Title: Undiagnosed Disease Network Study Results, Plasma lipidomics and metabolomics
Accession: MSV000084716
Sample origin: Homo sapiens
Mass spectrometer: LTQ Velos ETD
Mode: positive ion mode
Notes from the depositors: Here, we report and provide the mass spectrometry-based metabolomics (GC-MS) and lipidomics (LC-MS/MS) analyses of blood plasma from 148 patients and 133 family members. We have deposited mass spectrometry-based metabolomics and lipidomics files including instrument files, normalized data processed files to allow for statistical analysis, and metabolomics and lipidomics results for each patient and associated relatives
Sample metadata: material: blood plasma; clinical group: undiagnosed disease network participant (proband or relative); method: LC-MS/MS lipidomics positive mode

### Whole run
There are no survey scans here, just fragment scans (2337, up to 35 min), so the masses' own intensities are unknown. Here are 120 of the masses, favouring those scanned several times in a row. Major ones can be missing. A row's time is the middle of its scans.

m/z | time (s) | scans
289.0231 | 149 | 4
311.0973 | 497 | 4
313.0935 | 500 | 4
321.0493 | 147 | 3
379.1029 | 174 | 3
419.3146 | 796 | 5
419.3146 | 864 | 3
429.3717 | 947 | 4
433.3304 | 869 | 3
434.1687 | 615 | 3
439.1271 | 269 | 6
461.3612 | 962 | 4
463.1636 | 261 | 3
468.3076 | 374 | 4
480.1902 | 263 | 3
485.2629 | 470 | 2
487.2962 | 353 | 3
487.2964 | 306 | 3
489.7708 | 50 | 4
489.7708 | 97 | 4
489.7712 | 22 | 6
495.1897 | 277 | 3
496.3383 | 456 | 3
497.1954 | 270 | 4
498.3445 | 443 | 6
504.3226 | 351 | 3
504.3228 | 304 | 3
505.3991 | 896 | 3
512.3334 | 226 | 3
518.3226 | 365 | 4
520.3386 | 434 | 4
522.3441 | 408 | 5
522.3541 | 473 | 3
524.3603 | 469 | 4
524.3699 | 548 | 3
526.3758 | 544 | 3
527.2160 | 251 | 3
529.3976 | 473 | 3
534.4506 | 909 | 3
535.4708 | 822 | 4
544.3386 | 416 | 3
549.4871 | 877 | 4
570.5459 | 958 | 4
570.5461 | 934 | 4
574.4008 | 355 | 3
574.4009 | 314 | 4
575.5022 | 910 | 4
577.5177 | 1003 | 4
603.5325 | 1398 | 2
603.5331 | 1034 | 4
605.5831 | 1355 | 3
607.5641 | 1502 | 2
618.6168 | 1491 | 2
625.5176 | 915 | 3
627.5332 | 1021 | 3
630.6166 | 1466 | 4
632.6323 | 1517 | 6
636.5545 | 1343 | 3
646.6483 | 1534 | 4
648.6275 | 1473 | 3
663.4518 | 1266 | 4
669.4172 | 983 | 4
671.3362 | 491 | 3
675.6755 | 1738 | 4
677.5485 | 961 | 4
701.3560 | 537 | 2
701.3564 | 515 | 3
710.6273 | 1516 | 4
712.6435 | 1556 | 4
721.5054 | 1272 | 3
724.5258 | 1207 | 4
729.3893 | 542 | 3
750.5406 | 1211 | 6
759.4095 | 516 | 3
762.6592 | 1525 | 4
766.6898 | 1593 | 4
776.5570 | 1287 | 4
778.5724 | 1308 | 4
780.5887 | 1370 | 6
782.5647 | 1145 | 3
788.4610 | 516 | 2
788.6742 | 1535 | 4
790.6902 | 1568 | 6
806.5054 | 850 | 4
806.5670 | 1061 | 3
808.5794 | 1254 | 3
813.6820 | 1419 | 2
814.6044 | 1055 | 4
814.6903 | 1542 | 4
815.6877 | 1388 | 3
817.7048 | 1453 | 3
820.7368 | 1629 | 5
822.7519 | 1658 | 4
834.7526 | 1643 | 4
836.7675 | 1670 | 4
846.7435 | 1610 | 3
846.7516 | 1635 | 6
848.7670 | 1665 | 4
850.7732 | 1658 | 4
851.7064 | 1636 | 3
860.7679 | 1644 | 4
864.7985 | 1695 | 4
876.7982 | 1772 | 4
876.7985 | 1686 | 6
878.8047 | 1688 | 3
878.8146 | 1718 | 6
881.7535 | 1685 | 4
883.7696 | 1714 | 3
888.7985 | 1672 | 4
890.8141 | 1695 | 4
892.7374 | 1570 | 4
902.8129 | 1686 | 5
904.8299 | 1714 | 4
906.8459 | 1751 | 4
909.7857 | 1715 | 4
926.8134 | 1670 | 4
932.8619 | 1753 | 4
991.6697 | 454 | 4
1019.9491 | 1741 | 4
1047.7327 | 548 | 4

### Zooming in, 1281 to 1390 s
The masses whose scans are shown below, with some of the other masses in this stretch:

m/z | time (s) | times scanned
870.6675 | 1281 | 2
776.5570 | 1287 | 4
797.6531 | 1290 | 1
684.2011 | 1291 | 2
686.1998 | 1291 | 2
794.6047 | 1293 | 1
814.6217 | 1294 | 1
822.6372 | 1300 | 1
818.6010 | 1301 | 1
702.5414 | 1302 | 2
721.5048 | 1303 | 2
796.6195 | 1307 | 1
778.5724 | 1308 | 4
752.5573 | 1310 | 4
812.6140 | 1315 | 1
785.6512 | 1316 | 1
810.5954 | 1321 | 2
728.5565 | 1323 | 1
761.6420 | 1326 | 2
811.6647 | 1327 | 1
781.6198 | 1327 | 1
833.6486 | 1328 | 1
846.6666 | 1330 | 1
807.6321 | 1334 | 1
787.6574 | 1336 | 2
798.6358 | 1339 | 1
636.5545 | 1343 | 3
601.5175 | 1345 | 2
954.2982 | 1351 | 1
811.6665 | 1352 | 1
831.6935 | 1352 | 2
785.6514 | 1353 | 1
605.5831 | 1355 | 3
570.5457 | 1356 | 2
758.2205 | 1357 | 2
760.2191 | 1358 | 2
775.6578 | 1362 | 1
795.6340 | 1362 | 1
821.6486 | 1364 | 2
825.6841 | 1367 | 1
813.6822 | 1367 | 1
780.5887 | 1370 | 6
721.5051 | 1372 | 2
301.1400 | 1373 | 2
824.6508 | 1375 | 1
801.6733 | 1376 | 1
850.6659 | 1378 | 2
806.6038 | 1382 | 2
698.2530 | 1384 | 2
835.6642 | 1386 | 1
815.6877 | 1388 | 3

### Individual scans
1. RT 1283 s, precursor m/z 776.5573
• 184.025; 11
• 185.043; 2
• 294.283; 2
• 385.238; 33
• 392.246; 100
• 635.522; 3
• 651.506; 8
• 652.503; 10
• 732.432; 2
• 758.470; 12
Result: Ion formula probably C45H79NO7P+. A better scan would help confirm this.
Peak assignments: 392.246 C23H37O3P+•; 385.238 C24H33O4+

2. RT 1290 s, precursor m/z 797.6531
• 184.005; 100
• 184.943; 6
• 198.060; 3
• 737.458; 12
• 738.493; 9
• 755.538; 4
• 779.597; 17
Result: Ion formula probably C46H90N2O6P+. A better scan would help confirm this.

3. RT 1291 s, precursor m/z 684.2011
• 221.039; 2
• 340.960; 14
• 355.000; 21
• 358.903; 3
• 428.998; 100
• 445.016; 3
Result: Reads as siloxane background ion. A better scan would help confirm this.

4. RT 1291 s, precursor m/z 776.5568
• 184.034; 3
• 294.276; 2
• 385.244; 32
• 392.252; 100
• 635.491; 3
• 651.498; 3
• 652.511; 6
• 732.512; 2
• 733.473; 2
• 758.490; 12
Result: Composition C45H79NO7P+; not identified further. A better scan would help confirm this.

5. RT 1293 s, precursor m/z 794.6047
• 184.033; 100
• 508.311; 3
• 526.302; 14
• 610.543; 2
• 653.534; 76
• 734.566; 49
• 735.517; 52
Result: Ion formula probably C46H85NO7P+. A better scan would help confirm this.

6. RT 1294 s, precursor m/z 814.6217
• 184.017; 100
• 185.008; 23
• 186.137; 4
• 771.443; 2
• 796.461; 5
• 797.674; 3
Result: Ion formula probably C46H87NO8P+. The selected precursor is its M+2 isotope peak.

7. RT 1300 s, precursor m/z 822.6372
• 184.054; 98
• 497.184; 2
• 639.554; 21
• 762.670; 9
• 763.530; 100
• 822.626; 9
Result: Ion formula probably C48H89NO7P+. A better scan would help confirm this.

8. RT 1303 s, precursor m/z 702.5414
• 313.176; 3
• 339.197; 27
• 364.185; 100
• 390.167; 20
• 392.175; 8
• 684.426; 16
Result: Composition C39H77NO7P+; not identified further. A better scan would help confirm this.

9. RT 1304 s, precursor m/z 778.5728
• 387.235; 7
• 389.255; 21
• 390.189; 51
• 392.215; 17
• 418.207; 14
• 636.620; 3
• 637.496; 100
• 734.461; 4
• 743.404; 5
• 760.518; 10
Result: Likely the lipid PE 40:4 (C45H82NO8P, [M+H-H2O]+).
Peak assignments: 637.496 C38H70O5P+; 389.255 C23H35NO4+•

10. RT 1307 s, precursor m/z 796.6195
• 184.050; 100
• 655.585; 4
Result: Ion formula probably C46H87NO7P+.

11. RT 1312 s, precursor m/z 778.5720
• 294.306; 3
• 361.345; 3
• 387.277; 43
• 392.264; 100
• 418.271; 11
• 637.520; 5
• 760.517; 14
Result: Composition C45H81NO7P+; not identified further. A better scan would help confirm this.

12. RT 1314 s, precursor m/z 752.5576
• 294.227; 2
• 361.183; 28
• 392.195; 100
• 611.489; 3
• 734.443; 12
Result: Candidate ion formulas, none certain: C43H79NO7P+, score 0.59. Top candidate: [M+H]+ of C43H78NO7P. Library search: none.

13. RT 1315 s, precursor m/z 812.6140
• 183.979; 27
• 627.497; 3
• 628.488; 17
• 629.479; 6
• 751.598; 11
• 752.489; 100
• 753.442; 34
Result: Ion formula probably C46H87NO8P+. A better scan would help confirm this. Much of the strong signal is not assigned to this ion.

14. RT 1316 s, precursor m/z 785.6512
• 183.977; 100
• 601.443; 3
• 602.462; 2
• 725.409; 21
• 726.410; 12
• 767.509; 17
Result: Ion formula probably C45H90N2O6P+.

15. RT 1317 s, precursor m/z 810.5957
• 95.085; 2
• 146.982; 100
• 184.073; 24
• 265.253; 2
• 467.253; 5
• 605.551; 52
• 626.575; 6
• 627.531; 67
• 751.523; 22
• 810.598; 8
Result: Composition C44H86NNaO8P+; not identified further. A better scan would help confirm this.
Peak assignments: 810.598 C44H86NNaO8P+ (precursor); 751.523 C41H77NaO8P+; 627.531 C39H72NaO4+; 605.551 C39H73O4+; 467.253 C23H41NaO6P+; 146.982 C2H5NaO4P+

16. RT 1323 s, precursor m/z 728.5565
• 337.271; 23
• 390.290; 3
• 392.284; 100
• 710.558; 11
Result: Composition C41H79NO7P+; not identified further. Class: Glycerophospholipids. A better scan would help confirm this.

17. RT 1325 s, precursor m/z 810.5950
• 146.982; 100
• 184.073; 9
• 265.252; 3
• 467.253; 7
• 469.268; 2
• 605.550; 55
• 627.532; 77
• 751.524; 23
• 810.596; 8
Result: Ion formula probably C44H86NNaO8P+. A better scan would help confirm this.
Peak assignments: 810.596 C44H86NNaO8P+ (precursor); 751.524 C41H77NaO8P+; 605.550 C39H73O4+; 467.253 C23H41NaO6P+; 146.982 C2H5NaO4P+

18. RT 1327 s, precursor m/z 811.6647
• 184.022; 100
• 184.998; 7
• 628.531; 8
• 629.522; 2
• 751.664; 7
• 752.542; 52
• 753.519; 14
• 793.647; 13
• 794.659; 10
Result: Ion formula probably C47H92N2O6P+. A better scan would help confirm this. Much of the strong signal is not assigned to this ion.

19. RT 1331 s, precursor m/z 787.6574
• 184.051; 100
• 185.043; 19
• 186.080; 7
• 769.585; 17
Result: Ion formula probably C45H90N2O6P+. The selected precursor is its M+2 isotope peak.

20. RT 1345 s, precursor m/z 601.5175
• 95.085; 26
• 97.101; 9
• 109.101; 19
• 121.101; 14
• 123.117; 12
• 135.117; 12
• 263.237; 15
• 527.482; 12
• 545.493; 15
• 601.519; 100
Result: Ion formula probably C39H69O4+.
Peak assignments: 601.519 C39H69O4+ (precursor); 545.493 C36H65O3+; 527.482 C36H63O2+; 263.237 C18H31O+; 135.117 C10H15+; 123.117 C9H15+; 121.101 C9H13+; 109.101 C8H13+; 97.101 C7H13+; 95.085 C7H11+

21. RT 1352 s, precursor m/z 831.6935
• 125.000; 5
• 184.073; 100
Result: C47H96N2O7P+; most likely C47H95N2O7P as [M+H]+. No structure assigned.
Peak assignments: 184.073 C5H15NO4P+; 125.000 C2H6O4P+

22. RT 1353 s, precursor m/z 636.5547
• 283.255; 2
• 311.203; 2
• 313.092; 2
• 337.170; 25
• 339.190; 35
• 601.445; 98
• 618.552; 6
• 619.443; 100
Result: Ion formula probably C39H74NO5+. A better scan would help confirm this. Much of the strong signal is not assigned to this ion.

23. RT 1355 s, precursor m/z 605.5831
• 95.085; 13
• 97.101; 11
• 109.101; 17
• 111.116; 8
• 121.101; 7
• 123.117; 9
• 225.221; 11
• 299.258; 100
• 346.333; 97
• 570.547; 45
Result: Precursor loses H2O + NH3 to 570.547. By mass alone: 123.117 C9H15+, 121.101 C9H13+, 111.116 C8H15+, 109.101 C8H13+, 97.101 C7H13+, 95.085 C7H11+. Formula: undetermined. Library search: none.

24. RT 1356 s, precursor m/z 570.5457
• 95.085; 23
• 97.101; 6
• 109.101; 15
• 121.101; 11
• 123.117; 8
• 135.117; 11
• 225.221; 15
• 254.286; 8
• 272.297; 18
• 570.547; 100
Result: Ion formula probably C35H72NO4+. A better scan would help confirm this.
Peak assignments: 570.547 C35H72NO4+ (precursor); 225.221 C15H29O+; 135.117 C10H15+; 123.117 C9H15+; 121.101 C9H13+; 109.101 C8H13+; 97.101 C7H13+; 95.085 C7H11+

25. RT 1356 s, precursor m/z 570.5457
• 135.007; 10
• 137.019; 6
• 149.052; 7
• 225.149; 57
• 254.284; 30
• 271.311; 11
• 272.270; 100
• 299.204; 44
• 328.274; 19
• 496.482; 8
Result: Ion formula probably C35H72NO4+. A better scan would help confirm this.

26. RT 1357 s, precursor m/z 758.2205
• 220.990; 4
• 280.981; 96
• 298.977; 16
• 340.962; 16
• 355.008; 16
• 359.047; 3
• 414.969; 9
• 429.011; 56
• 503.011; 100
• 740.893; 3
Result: Reads as siloxane background ion. A better scan would help confirm this.

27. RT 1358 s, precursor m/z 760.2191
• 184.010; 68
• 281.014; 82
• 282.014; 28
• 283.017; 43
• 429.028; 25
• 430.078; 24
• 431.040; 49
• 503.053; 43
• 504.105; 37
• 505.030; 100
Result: Reads as siloxane background ion. A better scan would help confirm this.

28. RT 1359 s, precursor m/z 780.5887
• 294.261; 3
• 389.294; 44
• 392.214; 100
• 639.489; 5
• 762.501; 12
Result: Ion formula probably C45H83NO7P+.

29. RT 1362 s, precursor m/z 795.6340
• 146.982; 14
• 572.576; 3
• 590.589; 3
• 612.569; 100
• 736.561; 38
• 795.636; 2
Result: C44H89N2NaO6P+; most likely C44H89N2O6P as [M+Na]+. No structure assigned. Class: Sphingolipids.
Peak assignments: 795.636 C44H89N2NaO6P+ (precursor); 736.561 C41H80NNaO6P+; 146.982 C2H5NaO4P+

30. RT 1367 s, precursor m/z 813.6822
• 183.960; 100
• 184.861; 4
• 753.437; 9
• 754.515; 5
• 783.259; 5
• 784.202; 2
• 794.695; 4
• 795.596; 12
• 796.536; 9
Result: Ion formula probably C47H94N2O6P+. A better scan would help confirm this. Much of the strong signal is not assigned to this ion.

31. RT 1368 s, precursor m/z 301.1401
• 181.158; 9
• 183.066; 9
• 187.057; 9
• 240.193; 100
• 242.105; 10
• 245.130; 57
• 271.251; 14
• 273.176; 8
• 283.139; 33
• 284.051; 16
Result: Ion formula probably C16H22NaO4+. A better scan would help confirm this.

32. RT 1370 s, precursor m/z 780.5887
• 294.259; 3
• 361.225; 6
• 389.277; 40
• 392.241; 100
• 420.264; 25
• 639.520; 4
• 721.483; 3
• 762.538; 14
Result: Ion formula probably C45H83NO7P+. A better scan would help confirm this.

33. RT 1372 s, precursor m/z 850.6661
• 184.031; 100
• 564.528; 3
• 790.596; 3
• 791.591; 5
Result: Likely the lipid PC O-42:5 (C50H92NO7P, [M+H]+). A better scan would help confirm this.

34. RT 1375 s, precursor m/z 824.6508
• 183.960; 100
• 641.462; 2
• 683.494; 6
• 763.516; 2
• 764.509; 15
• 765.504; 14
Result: Ion formula probably C48H91NO7P+. A better scan would help confirm this. Much of the strong signal is not assigned to this ion.

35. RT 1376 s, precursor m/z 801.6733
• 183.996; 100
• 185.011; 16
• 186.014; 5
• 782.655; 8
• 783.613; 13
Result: Ion formula probably C46H92N2O6P+. The selected precursor is its M+2 isotope peak.

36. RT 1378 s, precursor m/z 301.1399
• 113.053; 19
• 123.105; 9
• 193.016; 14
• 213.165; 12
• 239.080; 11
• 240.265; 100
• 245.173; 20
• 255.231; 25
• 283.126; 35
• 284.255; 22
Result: Ion formula probably C16H22NaO4+. A better scan would help confirm this.

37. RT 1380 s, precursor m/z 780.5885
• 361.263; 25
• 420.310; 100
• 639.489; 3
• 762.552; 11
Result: Ion formula probably C45H83NO7P+. Class: Glycerophospholipids.
Peak assignments: 420.310 C25H42NO4+

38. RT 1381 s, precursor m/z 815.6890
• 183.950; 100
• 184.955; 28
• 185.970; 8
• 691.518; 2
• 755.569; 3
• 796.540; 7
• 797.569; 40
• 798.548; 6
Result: Ion formula probably C47H94N2O6P+. The selected precursor is its M+2 isotope peak.

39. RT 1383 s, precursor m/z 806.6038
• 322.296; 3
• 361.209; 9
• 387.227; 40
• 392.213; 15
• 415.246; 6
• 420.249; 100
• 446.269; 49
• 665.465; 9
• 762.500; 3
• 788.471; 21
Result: Ion formula probably C47H85NO7P+.

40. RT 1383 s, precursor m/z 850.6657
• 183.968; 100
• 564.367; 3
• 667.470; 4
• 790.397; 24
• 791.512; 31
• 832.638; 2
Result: Ion formula probably C50H93NO7P+. A better scan would help confirm this. Much of the strong signal is not assigned to this ion.

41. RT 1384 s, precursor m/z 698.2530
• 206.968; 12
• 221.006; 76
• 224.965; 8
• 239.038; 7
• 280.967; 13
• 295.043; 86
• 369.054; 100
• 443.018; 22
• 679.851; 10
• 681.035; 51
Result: Reads as siloxane background ion. A better scan would help confirm this.

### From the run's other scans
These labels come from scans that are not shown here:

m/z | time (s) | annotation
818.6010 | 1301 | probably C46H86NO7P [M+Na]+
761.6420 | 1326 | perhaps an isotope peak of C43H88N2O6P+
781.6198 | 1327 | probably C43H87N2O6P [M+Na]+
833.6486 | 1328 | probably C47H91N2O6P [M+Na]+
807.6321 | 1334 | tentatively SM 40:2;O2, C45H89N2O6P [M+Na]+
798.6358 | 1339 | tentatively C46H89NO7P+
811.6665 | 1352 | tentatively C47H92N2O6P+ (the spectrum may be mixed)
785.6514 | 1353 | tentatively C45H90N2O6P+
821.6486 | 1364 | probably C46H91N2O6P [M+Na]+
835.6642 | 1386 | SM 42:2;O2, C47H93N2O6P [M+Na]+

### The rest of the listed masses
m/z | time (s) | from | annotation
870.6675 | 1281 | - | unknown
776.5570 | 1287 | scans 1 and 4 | tentatively C45H79NO7P+
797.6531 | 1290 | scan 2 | tentatively C46H90N2O6P+
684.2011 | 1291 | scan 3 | probably a siloxane background ion
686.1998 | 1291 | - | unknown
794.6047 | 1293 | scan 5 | tentatively C46H85NO7P+
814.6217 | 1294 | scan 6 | perhaps an isotope peak of C46H87NO8P+
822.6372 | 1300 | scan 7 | tentatively C48H89NO7P+
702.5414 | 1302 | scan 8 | probably C39H77NO7P+
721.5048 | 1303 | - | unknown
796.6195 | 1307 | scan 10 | tentatively C46H87NO7P+
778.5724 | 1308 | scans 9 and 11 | likely PE 40:4, C45H82NO8P [M+H-H2O]+
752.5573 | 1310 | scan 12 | unknown
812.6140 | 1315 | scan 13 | tentatively C46H87NO8P+ (the spectrum may be mixed)
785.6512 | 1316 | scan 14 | tentatively C45H90N2O6P+
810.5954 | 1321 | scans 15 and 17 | probably C44H86NNaO8P+
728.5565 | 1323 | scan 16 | probably C41H79NO7P+
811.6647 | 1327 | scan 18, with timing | probably [M+H]+ of the molecule that gives 833.6486 (C47H91N2O6P)
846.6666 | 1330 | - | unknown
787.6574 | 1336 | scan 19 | perhaps an isotope peak of C45H90N2O6P+
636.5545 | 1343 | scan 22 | tentatively C39H74NO5+ (the spectrum may be mixed)
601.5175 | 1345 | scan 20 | tentatively C39H69O4+
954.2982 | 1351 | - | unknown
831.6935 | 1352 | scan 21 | probably C47H95N2O7P [M+H]+
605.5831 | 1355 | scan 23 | unknown
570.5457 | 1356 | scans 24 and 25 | tentatively C35H72NO4+
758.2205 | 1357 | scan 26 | probably a siloxane background ion
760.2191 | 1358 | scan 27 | probably a siloxane background ion
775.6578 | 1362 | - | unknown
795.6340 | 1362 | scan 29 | probably C44H89N2O6P [M+Na]+
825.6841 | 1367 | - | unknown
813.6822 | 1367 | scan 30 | tentatively C47H94N2O6P+ (the spectrum may be mixed)
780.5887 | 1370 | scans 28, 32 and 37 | tentatively C45H83NO7P+
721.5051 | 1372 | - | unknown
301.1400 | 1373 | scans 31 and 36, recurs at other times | tentatively C16H22NaO4+ (perhaps background, or a peak's tail)
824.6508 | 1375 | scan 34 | tentatively C48H91NO7P+ (the spectrum may be mixed)
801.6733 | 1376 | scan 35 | perhaps an isotope peak of C46H92N2O6P+
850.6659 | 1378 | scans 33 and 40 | likely PC O-42:5, C50H92NO7P [M+H]+
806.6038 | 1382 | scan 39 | tentatively C47H85NO7P+
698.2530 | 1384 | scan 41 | probably a siloxane background ion
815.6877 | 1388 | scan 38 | perhaps an isotope peak of C47H94N2O6P+

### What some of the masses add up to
- At 1328 s, 2 masses probably come from one molecule, C47H91N2O6P: 833.6486 [M+Na]+ and 811.6647 [M+H]+.